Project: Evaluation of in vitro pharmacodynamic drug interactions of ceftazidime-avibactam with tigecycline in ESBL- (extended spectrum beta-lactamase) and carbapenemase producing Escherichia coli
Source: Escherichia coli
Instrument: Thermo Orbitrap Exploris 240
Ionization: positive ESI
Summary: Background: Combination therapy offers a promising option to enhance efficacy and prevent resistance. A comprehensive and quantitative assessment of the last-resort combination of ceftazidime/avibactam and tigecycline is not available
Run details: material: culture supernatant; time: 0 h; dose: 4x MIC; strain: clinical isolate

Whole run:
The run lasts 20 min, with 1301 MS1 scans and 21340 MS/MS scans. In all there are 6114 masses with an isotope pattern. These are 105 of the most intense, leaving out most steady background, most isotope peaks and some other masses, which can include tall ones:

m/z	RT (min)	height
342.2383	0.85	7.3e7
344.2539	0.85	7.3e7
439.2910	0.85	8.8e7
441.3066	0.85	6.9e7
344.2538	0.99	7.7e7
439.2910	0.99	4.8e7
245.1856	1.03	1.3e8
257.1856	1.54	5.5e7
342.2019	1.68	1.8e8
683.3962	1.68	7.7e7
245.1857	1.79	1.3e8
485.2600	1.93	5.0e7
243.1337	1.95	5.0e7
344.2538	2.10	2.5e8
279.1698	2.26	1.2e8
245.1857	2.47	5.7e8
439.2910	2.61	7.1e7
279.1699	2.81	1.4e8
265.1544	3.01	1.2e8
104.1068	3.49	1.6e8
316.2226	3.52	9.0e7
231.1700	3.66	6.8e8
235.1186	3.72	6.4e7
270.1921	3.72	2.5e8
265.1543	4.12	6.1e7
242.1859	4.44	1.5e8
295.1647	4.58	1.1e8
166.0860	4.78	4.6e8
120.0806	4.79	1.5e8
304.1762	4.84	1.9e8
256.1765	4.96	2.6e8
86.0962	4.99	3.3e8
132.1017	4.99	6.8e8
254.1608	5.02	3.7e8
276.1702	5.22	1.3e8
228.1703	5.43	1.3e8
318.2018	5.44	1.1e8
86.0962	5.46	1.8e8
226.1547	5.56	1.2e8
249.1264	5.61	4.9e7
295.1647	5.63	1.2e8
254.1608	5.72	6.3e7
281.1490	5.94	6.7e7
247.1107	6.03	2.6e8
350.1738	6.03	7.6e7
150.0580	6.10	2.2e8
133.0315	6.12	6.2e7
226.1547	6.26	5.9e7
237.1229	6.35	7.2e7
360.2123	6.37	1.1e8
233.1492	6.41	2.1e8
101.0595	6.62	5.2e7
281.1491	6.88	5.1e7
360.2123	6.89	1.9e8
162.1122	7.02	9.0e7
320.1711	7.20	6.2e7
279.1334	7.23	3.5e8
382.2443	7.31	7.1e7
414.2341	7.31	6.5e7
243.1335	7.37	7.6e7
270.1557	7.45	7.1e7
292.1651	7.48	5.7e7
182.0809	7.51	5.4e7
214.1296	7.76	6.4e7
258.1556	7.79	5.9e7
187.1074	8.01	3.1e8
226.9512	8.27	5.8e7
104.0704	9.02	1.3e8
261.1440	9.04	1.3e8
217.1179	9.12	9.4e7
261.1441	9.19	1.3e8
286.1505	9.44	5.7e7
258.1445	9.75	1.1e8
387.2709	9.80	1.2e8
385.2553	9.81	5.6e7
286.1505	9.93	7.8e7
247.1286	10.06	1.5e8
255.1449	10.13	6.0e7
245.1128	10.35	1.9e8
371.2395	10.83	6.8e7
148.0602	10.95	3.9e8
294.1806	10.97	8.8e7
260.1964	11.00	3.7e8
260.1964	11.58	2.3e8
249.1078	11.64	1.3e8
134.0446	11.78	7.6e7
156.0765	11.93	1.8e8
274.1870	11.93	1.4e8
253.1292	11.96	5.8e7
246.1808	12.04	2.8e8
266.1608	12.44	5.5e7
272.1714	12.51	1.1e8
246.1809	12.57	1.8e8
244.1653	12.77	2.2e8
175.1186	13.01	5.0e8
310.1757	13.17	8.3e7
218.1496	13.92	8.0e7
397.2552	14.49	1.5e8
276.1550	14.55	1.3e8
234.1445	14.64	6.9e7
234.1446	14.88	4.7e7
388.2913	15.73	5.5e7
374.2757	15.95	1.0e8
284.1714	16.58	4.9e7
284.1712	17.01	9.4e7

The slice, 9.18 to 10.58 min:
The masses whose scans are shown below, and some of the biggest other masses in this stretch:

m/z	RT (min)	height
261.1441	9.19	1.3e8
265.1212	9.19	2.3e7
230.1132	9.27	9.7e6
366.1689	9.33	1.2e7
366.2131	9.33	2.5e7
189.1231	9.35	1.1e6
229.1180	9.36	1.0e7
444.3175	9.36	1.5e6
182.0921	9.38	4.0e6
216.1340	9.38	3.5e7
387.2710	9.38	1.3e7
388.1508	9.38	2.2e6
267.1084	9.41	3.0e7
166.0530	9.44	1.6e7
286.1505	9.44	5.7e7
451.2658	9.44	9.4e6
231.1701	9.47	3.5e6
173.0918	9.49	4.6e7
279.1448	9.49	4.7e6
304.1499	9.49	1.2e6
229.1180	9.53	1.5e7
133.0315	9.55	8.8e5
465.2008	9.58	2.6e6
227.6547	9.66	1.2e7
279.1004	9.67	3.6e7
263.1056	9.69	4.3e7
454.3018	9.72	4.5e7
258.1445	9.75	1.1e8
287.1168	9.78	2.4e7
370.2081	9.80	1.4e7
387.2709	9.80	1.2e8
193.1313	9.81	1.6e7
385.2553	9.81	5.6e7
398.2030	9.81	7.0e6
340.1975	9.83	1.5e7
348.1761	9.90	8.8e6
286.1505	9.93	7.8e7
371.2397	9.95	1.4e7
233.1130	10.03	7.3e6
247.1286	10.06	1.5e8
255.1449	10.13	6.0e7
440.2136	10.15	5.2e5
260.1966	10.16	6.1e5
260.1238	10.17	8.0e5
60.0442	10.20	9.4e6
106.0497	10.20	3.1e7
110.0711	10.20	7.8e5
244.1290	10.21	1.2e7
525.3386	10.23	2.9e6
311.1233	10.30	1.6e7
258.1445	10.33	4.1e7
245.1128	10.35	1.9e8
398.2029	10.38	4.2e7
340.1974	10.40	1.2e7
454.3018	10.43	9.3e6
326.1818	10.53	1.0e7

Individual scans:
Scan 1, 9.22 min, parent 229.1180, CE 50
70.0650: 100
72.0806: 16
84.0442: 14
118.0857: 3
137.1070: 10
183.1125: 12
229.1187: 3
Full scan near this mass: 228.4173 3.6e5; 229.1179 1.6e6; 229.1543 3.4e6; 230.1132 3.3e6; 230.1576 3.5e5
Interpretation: Likely formula C10H16N2O4 ([M+H]+, ion C10H17N2O4+). Estimated probability 0.95. Class: Carboxylic acids and derivatives.
Peak formulas, by exact mass: 70.0650 = C4H8N+ (C6H9NO4 lost); 72.0806 = C4H10N+ (C6H7NO4 lost); 84.0442 = C4H6NO+ (C6H11NO3 lost); 137.1070 = C8H13N2+ (C2H4O4 lost); 183.1125 = C9H15N2O2+ (CH2O2 lost); 229.1187 = C10H17N2O4+ precursor

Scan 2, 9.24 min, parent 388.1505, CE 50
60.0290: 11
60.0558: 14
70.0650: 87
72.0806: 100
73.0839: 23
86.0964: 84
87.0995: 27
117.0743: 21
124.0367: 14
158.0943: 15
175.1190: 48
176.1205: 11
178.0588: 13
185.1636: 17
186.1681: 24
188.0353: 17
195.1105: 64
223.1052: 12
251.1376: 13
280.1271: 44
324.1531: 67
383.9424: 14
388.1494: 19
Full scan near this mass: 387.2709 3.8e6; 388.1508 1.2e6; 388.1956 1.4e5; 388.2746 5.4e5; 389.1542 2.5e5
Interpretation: Likely formula C14H27N3O6S ([M+Na]+, ion C14H27N3NaO6S+). Estimated probability 0.92.
Peak formulas, by exact mass: 70.0650 = C4H8N+; 72.0806 = C4H10N+; 86.0964 = C5H12N+; 124.0367 = C4H7NNaO2+; 158.0943 = C9H13NNa+; 178.0588 = C6H9N3NaO2+; 188.0353 = C5H11NNaO3S+; 195.1105 = C8H16N2NaO2+ (C6H11NO4S lost); 223.1052 = C9H16N2NaO3+ (C5H11NO3S lost); 280.1271 = C11H19N3NaO4+ (C3H8O2S lost); 324.1531 = C13H23N3NaO5+ (CH4OS lost); 388.1494 = C14H27N3NaO6S+ precursor

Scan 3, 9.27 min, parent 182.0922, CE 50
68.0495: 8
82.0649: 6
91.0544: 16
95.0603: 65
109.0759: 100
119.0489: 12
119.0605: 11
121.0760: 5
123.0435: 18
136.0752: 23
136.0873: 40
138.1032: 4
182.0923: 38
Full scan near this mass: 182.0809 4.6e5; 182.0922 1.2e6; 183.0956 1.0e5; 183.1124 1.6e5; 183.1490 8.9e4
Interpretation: Likely formula C8H11N3O2 ([M+H]+, ion C8H12N3O2+). Estimated probability 1.00. Class: Carboxylic acids and derivatives.
Peak formulas, by exact mass: 68.0495 = C4H6N+ (C4H6N2O2 lost); 82.0649 = C5H8N+ (C3H4N2O2 lost); 91.0544 = C7H7+ (CH5N3O2 lost); 95.0603 = C5H7N2+ (C3H5NO2 lost); 109.0759 = C6H9N2+ (C2H3NO2 lost); 119.0605 = C7H7N2+ (CH5NO2 lost); 121.0760 = C7H9N2+ (CH3NO2 lost); 123.0435 = C7H7O2+ (CH5N3 lost); 136.0873 = C7H10N3+ (CH2O2 lost); 138.1032 = C7H12N3+ (CO2 lost); 182.0923 = C8H12N3O2+ precursor
Chance of each structure for C8H11N3O2 [M+H]+: CC1NC(C(=O)O)Cc2[nH]cnc21, p=36%; CC1(C(=O)O)Cc2nc[nH]c2CN1, p=10%; CC1(C(=O)O)NCCc2[nH]cnc21, p=4%; Cn1cnc2c1CC(C(=O)O)NC2, p=3%; none of these, p=47%

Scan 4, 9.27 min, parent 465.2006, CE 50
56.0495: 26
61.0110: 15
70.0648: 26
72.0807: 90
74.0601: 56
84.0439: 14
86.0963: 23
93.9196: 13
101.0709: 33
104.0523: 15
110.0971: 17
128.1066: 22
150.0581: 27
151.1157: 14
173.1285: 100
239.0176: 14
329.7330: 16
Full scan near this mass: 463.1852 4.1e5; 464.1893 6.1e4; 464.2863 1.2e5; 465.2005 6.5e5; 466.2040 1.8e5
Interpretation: Likely formula C18H32N4O8S ([M+H]+, ion C18H33N4O8S+). Estimated probability 0.94. Class: Carboxylic acids and derivatives.
Peak formulas, by exact mass: 56.0495 = C3H6N+; 61.0110 = C2H5S+; 70.0648 = C4H8N+; 72.0807 = C4H10N+; 74.0601 = C3H8NO+; 84.0439 = C4H6NO+; 86.0963 = C5H12N+; 101.0709 = C4H9N2O+; 104.0523 = C4H10NS+; 110.0971 = C7H12N+; 128.1066 = C7H14NO+; 150.0581 = C5H12NO2S+; 173.1285 = C8H17N2O2+; 239.0176 = C10H7O7+
Chance of each structure for C18H32N4O8S [M+H]+: CSCCC(NC(=O)C(CC(=O)O)NC(=O)C(NC(=O)C(N)C(C)O)C(C)C)C(=O)O (in silico), p=6%; CSCCC(NC(=O)CC(NC(=O)C(NC(=O)C(N)C(C)O)C(C)C)C(=O)O)C(=O)O (in silico), p=5%; none of these, p=89%

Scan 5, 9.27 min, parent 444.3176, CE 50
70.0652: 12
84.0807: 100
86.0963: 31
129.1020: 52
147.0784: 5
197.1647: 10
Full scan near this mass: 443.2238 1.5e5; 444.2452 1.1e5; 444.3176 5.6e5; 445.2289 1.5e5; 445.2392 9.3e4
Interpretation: Likely formula C21H41N5O5 ([M+H]+, ion C21H42N5O5+). Estimated probability 0.95.
Peak formulas, by exact mass: 70.0652 = C4H8N+; 84.0807 = C5H10N+; 86.0963 = C5H12N+; 129.1020 = C6H13N2O+; 197.1647 = C11H21N2O+

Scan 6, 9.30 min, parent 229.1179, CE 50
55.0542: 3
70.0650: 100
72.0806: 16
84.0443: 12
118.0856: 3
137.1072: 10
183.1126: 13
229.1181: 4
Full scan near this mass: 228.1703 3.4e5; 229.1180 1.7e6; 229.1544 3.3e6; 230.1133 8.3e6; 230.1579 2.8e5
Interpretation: Likely formula C10H16N2O4 ([M+H]+, ion C10H17N2O4+). Estimated probability 0.95. Class: Carboxylic acids and derivatives.
Peak formulas, by exact mass: 70.0650 = C4H8N+ (C6H9NO4 lost); 72.0806 = C4H10N+ (C6H7NO4 lost); 84.0443 = C4H6NO+ (C6H11NO3 lost); 137.1072 = C8H13N2+ (C2H4O4 lost); 183.1126 = C9H15N2O2+ (CH2O2 lost); 229.1181 = C10H17N2O4+ precursor

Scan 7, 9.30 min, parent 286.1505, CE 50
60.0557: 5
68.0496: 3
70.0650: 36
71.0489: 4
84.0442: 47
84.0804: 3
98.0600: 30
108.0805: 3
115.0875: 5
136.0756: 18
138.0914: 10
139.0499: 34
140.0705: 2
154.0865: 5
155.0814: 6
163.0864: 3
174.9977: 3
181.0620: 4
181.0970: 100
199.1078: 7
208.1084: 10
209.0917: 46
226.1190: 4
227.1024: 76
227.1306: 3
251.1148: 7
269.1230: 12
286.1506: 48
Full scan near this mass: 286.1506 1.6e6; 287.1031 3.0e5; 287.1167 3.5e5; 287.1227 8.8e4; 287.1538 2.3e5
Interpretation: Likely formula C11H19N5O4 ([M+H]+, ion C11H20N5O4+). Estimated probability 0.99. Class: Carboxylic acids and derivatives.
Peak formulas, by exact mass: 70.0650 = C4H8N+; 71.0489 = C4H7O+; 84.0442 = C4H6NO+; 98.0600 = C5H8NO+ (C6H12N4O3 lost); 136.0756 = C8H10NO+ (C3H10N4O3 lost); 138.0914 = C8H12NO+ (C3H8N4O3 lost); 139.0499 = C6H7N2O2+ (C5H13N3O2 lost); 154.0865 = C8H12NO2+ (C3H8N4O2 lost); 155.0814 = C7H11N2O2+ (C4H9N3O2 lost); 181.0970 = C9H13N2O2+ (C2H7N3O2 lost); 199.1078 = C9H15N2O3+ (C2H5N3O lost); 208.1084 = C10H14N3O2+ (CH6N2O2 lost); 209.0917 = C10H13N2O3+ (CH7N3O lost); 227.1024 = C10H15N2O4+ (CH5N3 lost); 286.1506 = C11H20N5O4+ precursor
Chance of each structure for C11H19N5O4 [M+H]+: cyclo(L-arginyl-glutamyl), N=C(N)NCCCC1NC(=O)C(CCC(=O)O)NC1=O, p=48%; none of these, p=52%

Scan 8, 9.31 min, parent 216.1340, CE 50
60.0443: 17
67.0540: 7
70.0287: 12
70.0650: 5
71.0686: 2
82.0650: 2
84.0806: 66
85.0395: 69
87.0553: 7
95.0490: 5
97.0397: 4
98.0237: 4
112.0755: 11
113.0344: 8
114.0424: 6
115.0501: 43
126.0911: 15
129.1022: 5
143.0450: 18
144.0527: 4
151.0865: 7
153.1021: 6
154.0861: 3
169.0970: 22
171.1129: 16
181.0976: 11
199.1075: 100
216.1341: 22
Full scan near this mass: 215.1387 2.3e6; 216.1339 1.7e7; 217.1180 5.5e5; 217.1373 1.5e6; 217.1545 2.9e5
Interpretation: The ion is C9H18N3O3+. Estimated probability 0.99. Class: Carboxylic acids and derivatives.
Peak formulas, by exact mass: 60.0443 = C2H6NO+ (C7H12N2O2 lost); 67.0540 = C5H7+ (C4H11N3O3 lost); 70.0287 = C3H4NO+ (C6H14N2O2 lost); 70.0650 = C4H8N+ (C5H10N2O3 lost); 84.0806 = C5H10N+ (C4H8N2O3 lost); 85.0395 = C3H5N2O+ (C6H13NO2 lost); 87.0553 = C3H7N2O+ (C6H11NO2 lost); 95.0490 = C6H7O+ (C3H11N3O2 lost); 98.0237 = C4H4NO2+ (C5H14N2O lost); 112.0755 = C6H10NO+ (C3H8N2O2 lost); 113.0344 = C4H5N2O2+ (C5H13NO lost); 115.0501 = C4H7N2O2+ (C5H11NO lost); 126.0911 = C7H12NO+ (C2H6N2O2 lost); 129.1022 = C6H13N2O+ (C3H5NO2 lost); 143.0450 = C5H7N2O3+ (C4H11N lost); 151.0865 = C8H11N2O+; 153.1021 = C8H13N2O+ (CH5NO2 lost); 169.0970 = C8H13N2O2+ (CH5NO lost); 171.1129 = C8H15N2O2+ (CH3NO lost); 181.0976 = C9H13N2O2+ (H2O + NH3 lost); 199.1075 = C9H15N2O3+ (NH3 lost); 216.1341 = C9H18N3O3+ precursor

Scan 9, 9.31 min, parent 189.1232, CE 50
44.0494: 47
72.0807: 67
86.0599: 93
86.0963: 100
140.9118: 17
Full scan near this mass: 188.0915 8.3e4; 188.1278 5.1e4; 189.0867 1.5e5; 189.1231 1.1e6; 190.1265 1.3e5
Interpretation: The ion is C8H17N2O3+. Estimated probability 0.99. Class: Carboxylic acids and derivatives.
Peak formulas, by exact mass: 44.0494 = C2H6N+ (C6H11NO3 lost); 72.0807 = C4H10N+ (C4H7NO3 lost); 86.0599 = C4H8NO+ (C4H9NO2 lost); 86.0963 = C5H12N+ (C3H5NO3 lost)

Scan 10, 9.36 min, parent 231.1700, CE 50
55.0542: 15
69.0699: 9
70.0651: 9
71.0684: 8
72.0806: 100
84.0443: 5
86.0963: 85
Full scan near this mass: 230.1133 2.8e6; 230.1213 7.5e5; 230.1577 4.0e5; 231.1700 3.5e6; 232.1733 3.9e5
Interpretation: Likely formula C11H22N2O3 ([M+H]+, ion C11H23N2O3+). Estimated probability 0.98. Class: Carboxylic acids and derivatives.
Peak formulas, by exact mass: 55.0542 = C4H7+ (C7H16N2O3 lost); 69.0699 = C5H9+ (C6H14N2O3 lost); 70.0651 = C4H8N+ (C7H15NO3 lost); 72.0806 = C4H10N+ (C7H13NO3 lost); 84.0443 = C4H6NO+ (C7H17NO2 lost); 86.0963 = C5H12N+ (C6H11NO3 lost)

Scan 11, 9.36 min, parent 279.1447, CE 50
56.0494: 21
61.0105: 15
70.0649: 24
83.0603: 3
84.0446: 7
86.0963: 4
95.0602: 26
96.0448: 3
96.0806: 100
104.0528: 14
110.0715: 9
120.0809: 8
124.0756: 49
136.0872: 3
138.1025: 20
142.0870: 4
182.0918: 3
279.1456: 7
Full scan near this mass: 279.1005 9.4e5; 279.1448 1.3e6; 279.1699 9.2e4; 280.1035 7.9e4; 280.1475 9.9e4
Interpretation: Ion formula probably C13H19N4O3+. Estimated probability 0.63.
Peak formulas, by exact mass: 56.0494 = C3H6N+; 70.0649 = C4H8N+; 84.0446 = C4H6NO+ (C9H13N3O2 lost); 95.0602 = C5H7N2+ (C8H12N2O3 lost); 96.0806 = C6H10N+ (C7H9N3O3 lost); 110.0715 = C5H8N3+ (C8H11NO3 lost); 120.0809 = C8H10N+ (C5H9N3O3 lost); 124.0756 = C7H10NO+ (C6H9N3O2 lost); 138.1025 = C7H12N3+ (C6H7NO3 lost); 279.1456 = C13H19N4O3+ precursor
Chance of each structure for C13H20N4O4 [M+H-H2O]+: O=C(O)C(Cc1cnc[nH]1)NCCN1CCCC1C(=O)O, p=22%; none of these, p=78%

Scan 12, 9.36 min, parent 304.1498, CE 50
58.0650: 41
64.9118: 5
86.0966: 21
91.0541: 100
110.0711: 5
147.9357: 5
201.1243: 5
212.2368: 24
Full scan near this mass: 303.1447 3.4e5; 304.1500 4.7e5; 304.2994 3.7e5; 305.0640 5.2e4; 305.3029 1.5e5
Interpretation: Likely formula C12H21N3O6 ([M+H]+, ion C12H22N3O6+). Estimated probability 0.95.
Peak formulas, by exact mass: 58.0650 = C3H8N+; 86.0966 = C5H12N+; 91.0541 = C7H7+; 110.0711 = C5H8N3+ (C7H14O6 lost)

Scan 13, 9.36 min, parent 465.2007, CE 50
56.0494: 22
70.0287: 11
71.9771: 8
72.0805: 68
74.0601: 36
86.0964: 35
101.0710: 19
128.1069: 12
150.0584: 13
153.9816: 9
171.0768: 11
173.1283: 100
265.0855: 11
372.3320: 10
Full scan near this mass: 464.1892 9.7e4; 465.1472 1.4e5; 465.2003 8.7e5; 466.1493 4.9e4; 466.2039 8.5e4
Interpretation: Likely formula C18H32N4O8S ([M+H]+, ion C18H33N4O8S+). Estimated probability 0.95. Class: Carboxylic acids and derivatives.
Peak formulas, by exact mass: 56.0494 = C3H6N+; 70.0287 = C3H4NO+; 72.0805 = C4H10N+; 74.0601 = C3H8NO+; 86.0964 = C5H12N+; 101.0710 = C4H9N2O+; 128.1069 = C7H14NO+; 150.0584 = C5H12NO2S+; 171.0768 = C7H11N2O3+; 173.1283 = C8H17N2O2+; 265.0855 = C9H17N2O5S+
Chance of each structure for C18H32N4O8S [M+H]+: CSCCC(NC(=O)C(CC(=O)O)NC(=O)C(NC(=O)C(N)C(C)O)C(C)C)C(=O)O (in silico), p=6%; CSCCC(NC(=O)CC(NC(=O)C(NC(=O)C(N)C(C)O)C(C)C)C(=O)O)C(=O)O (in silico), p=5%; none of these, p=89%

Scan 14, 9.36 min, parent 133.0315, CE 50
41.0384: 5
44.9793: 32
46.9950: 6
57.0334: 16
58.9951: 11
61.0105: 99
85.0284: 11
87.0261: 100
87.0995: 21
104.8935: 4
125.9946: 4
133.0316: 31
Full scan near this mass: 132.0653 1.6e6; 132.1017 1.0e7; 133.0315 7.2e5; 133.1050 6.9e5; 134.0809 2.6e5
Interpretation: The ion is C5H9O2S+. Estimated probability 1.00.
Peak formulas, by exact mass: 41.0384 = C3H5+ (C2H4O2S lost); 44.9793 = CHS+ (C4H8O2 lost); 46.9950 = CH3S+ (C4H6O2 lost); 57.0334 = C3H5O+ (C2H4OS lost); 58.9951 = C2H3S+ (C3H6O2 lost); 61.0105 = C2H5S+ (C3H4O2 lost); 85.0284 = C4H5O2+ (CH4S lost); 87.0261 = C4H7S+ (CH2O2 lost); 133.0316 = C5H9O2S+ precursor

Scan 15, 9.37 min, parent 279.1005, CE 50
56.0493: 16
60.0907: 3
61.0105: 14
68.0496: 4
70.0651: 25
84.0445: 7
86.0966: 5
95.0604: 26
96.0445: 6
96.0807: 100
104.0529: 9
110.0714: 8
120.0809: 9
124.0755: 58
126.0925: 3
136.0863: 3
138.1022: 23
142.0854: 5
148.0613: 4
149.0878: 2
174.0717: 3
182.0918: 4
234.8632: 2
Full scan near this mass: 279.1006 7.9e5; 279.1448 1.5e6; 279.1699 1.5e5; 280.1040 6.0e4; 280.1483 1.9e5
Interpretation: Likely formula C10H18N2O5S ([M+H]+, ion C10H19N2O5S+). Estimated probability 0.92. Class: Carboxylic acids and derivatives.
Peak formulas, by exact mass: 56.0493 = C3H6N+; 61.0105 = C2H5S+; 70.0651 = C4H8N+; 84.0445 = C4H6NO+ (C6H13NO4S lost); 86.0966 = C5H12N+ (C5H7NO5S lost); 95.0604 = C5H7N2+ (C5H12O5S lost); 96.0445 = C5H6NO+ (C5H13NO4S lost); 96.0807 = C6H10N+ (C4H9NO5S lost); 104.0529 = C4H10NS+ (C6H9NO5 lost); 120.0809 = C8H10N+; 124.0755 = C7H10NO+ (C3H9NO4S lost); 142.0854 = C7H12NO2+ (C3H7NO3S lost)
Chance of each structure for C10H18N2O5S [M+H]+: Met-Glu, CSCCC(N)C(=O)NC(CCC(=O)O)C(=O)O, p=11%; gamma-Glutamylmethionine, CSCCC(NC(=O)CCC(N)C(=O)O)C(=O)O, p=5%; none of these, p=84%

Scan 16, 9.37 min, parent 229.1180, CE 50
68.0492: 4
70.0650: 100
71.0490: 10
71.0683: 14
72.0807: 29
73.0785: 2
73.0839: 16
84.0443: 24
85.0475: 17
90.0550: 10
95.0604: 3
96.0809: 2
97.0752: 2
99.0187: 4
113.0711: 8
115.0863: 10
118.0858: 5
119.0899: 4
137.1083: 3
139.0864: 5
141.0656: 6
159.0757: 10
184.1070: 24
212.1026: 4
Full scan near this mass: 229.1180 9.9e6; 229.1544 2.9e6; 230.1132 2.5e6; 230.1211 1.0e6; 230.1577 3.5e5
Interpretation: The ion is C10H17N2O4+. Estimated probability 0.95. Class: Carboxylic acids and derivatives.
Peak formulas, by exact mass: 70.0650 = C4H8N+ (C6H9NO4 lost); 71.0490 = C4H7O+ (C6H10N2O3 lost); 72.0807 = C4H10N+ (C6H7NO4 lost); 84.0443 = C4H6NO+ (C6H11NO3 lost); 90.0550 = C3H8NO2+ (C7H9NO2 lost); 113.0711 = C5H9N2O+ (C5H8O3 lost); 115.0863 = C5H11N2O+ (C5H6O3 lost); 118.0858 = C5H12NO2+ (C5H5NO2 lost); 139.0864 = C7H11N2O+ (C3H6O3 lost); 141.0656 = C6H9N2O2+ (C4H8O2 lost); 159.0757 = C6H11N2O3+ (C4H6O lost)

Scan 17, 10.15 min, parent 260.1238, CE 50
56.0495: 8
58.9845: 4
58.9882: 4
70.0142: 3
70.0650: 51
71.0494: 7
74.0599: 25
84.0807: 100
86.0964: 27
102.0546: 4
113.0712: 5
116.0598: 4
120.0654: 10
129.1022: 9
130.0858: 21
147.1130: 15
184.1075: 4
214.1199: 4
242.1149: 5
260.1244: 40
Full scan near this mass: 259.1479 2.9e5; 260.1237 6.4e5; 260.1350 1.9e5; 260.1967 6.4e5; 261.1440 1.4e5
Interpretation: The ion is C10H18N3O5+. Estimated probability 0.99. Class: Carboxylic acids and derivatives.
Peak formulas, by exact mass: 56.0495 = C3H6N+; 70.0650 = C4H8N+ (C6H10N2O5 lost); 71.0494 = C4H7O+ (C6H11N3O4 lost); 74.0599 = C3H8NO+ (C7H10N2O4 lost); 84.0807 = C5H10N+ (C5H8N2O5 lost); 86.0964 = C5H12N+ (C5H6N2O5 lost); 113.0712 = C5H9N2O+ (C5H9NO4 lost); 120.0654 = C4H10NO3+ (C6H8N2O2 lost); 129.1022 = C6H13N2O+ (C4H5NO4 lost); 130.0858 = C6H12NO2+ (C4H6N2O3 lost); 147.1130 = C6H15N2O2+ (C4H3NO3 lost); 184.1075 = C8H14N3O2+ (C2H4O3 lost); 260.1244 = C10H18N3O5+ precursor

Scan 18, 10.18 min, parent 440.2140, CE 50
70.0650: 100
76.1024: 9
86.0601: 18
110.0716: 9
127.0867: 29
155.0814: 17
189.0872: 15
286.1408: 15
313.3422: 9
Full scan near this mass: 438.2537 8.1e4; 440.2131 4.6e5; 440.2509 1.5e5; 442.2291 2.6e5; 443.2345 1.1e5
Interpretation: Tentatively NCC(=O)N1CCCC1C(=O)N1CC(O)CC1C(=O)NCC(=O)N1CCCC1C(=O)O or a related isomer (C19H29N5O7, [M+H]+). Estimated probability 0.51. Class: Polypeptides.
Peak formulas, by exact mass: 70.0650 = C4H8N+; 86.0601 = C4H8NO+; 110.0716 = C5H8N3+; 127.0867 = C6H11N2O+; 155.0814 = C7H11N2O2+; 189.0872 = C7H13N2O4+; 286.1408 = C14H22O6+•
Chance of each structure for C19H29N5O7 [M+H]+: NCC(=O)N1CCCC1C(=O)N1CC(O)CC1C(=O)NCC(=O)N1CCCC1C(=O)O, p=37%; none of these, p=63%

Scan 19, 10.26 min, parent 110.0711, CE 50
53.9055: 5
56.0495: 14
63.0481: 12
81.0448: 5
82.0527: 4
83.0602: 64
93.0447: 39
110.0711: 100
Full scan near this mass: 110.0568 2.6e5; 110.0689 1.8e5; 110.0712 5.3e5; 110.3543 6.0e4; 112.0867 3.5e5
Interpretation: The ion is C5H8N3+. May be an in-source fragment. Estimated probability 1.00.
Peak formulas, by exact mass: 56.0495 = C3H6N+ (C2H2N2 lost); 81.0448 = C4H5N2+ (CH3N lost); 83.0602 = C4H7N2+ (HCN lost); 93.0447 = C5H5N2+ (NH3 lost); 110.0711 = C5H8N3+ precursor

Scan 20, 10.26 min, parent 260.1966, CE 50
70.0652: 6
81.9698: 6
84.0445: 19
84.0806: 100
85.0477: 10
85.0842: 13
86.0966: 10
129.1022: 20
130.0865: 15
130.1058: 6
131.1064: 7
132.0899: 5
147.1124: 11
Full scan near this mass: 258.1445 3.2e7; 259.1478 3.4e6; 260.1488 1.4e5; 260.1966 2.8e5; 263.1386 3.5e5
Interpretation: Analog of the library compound (CCCCCCC(=O)NC(CCCCN)C(=O)O); mass difference +0.9952, +N -CH. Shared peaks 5, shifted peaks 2. Likely C12H25N3O3, observed as [M+H]+. Treat the relationship as a lead only.
Peak formulas, by exact mass: 84.0806 = C5H10N+ (C7H16N2O3 lost); 86.0966 = C5H12N+ (C7H14N2O3 lost); 129.1022 = C6H13N2O+ (C6H13NO2 lost); 130.0865 = C6H12NO2+ (C6H14N2O lost); 147.1124 = C6H15N2O2+ (C6H11NO lost)

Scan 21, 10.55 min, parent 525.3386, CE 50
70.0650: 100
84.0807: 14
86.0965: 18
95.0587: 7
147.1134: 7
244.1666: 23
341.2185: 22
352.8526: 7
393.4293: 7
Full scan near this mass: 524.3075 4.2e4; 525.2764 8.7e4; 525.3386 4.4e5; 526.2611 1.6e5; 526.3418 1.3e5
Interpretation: Likely formula C25H44N6O6 ([M+H]+, ion C25H45N6O6+). Estimated probability 0.97. Class: Polypeptides.
Peak formulas, by exact mass: 70.0650 = C4H8N+; 84.0807 = C5H10N+; 86.0965 = C5H12N+; 147.1134 = C6H15N2O2+; 341.2185 = C16H29N4O4+ (C9H16N2O2 lost)
Chance of each structure for C25H44N6O6 [M+H]+: CCC(C)C(NC(=O)C(C)N)C(=O)N1CCCC1C(=O)N1CCCC1C(=O)NC(CCCCN)C(=O)O (in silico), p=15%; CC(C)CC(NC(=O)C(C)N)C(=O)N1CCCC1C(=O)N1CCCC1C(=O)NC(CCCCN)C(=O)O (in silico), p=9%; none of these, p=76%

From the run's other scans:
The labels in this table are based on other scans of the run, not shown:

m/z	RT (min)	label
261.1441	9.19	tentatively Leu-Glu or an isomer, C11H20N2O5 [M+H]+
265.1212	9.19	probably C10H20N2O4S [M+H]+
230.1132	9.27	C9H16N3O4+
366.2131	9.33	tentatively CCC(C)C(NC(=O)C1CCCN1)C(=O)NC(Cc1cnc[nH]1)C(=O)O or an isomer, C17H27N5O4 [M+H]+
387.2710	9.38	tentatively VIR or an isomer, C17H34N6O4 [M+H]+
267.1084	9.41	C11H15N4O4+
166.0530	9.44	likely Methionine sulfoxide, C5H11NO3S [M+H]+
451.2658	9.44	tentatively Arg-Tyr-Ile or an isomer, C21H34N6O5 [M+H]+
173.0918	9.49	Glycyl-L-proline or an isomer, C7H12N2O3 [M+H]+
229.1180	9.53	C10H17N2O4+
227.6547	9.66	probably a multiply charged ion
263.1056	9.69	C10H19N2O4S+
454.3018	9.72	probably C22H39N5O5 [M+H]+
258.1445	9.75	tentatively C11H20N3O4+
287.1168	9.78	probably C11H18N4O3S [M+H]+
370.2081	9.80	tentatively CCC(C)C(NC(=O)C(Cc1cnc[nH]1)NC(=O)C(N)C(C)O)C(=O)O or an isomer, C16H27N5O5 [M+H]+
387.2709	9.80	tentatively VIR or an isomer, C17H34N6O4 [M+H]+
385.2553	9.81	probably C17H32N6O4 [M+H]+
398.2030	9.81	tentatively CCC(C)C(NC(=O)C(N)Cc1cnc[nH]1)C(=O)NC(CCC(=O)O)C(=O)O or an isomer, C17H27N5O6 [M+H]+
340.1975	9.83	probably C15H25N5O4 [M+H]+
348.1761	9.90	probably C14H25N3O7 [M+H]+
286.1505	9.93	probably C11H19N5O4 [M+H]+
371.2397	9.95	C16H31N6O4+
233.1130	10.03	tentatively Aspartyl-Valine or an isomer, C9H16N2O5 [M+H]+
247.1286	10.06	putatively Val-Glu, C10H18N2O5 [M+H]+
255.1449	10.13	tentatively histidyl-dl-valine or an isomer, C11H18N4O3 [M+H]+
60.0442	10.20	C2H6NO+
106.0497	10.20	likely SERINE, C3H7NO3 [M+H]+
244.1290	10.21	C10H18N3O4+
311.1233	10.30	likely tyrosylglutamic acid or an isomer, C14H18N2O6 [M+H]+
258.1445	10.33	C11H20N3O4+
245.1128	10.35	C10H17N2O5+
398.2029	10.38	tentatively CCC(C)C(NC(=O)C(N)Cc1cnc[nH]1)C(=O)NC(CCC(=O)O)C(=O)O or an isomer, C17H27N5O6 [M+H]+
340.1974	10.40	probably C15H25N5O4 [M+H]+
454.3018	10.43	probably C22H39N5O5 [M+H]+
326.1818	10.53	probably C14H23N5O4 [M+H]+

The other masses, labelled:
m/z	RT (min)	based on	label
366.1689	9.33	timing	probably [M+H]+ of the molecule that gives 388.1508 (C14H27N3O6S)
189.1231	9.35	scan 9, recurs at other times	C8H17N2O3+ (perhaps background, or a peak's tail)
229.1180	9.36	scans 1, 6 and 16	probably C10H16N2O4 [M+H]+
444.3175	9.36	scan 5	probably C21H41N5O5 [M+H]+
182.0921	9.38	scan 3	probably C8H11N3O2 [M+H]+
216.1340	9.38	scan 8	C9H18N3O3+
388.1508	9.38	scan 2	probably C14H27N3O6S [M+Na]+
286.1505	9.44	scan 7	probably C11H19N5O4 [M+H]+
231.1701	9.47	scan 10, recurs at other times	probably C11H22N2O3 [M+H]+ (perhaps background, or a peak's tail)
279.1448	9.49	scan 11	tentatively C13H19N4O3+
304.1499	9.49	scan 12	probably C12H21N3O6 [M+H]+
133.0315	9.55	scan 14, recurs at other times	C5H9O2S+ (perhaps background, or a peak's tail)
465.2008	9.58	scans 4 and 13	probably C18H32N4O8S [M+H]+
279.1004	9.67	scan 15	probably C10H18N2O5S [M+H]+
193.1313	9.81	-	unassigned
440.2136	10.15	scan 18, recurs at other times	tentatively NCC(=O)N1CCCC1C(=O)N1CC(O)CC1C(=O)NCC(=O)N1CCCC1C(=O)O or an isomer, C19H29N5O7 [M+H]+ (perhaps background, or a peak's tail)
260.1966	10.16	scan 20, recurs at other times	probably C12H25N3O3 [M+H]+ (perhaps background, or a peak's tail)
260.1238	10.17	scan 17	C10H18N3O5+
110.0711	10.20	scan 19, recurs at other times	C5H8N3+ (perhaps background, or a peak's tail)
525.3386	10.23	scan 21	probably C25H44N6O6 [M+H]+

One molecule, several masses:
- At 9.38 min, 2 masses probably come from one molecule, C14H27N3O6S: 388.1508 [M+Na]+ and 366.1689 [M+H]+.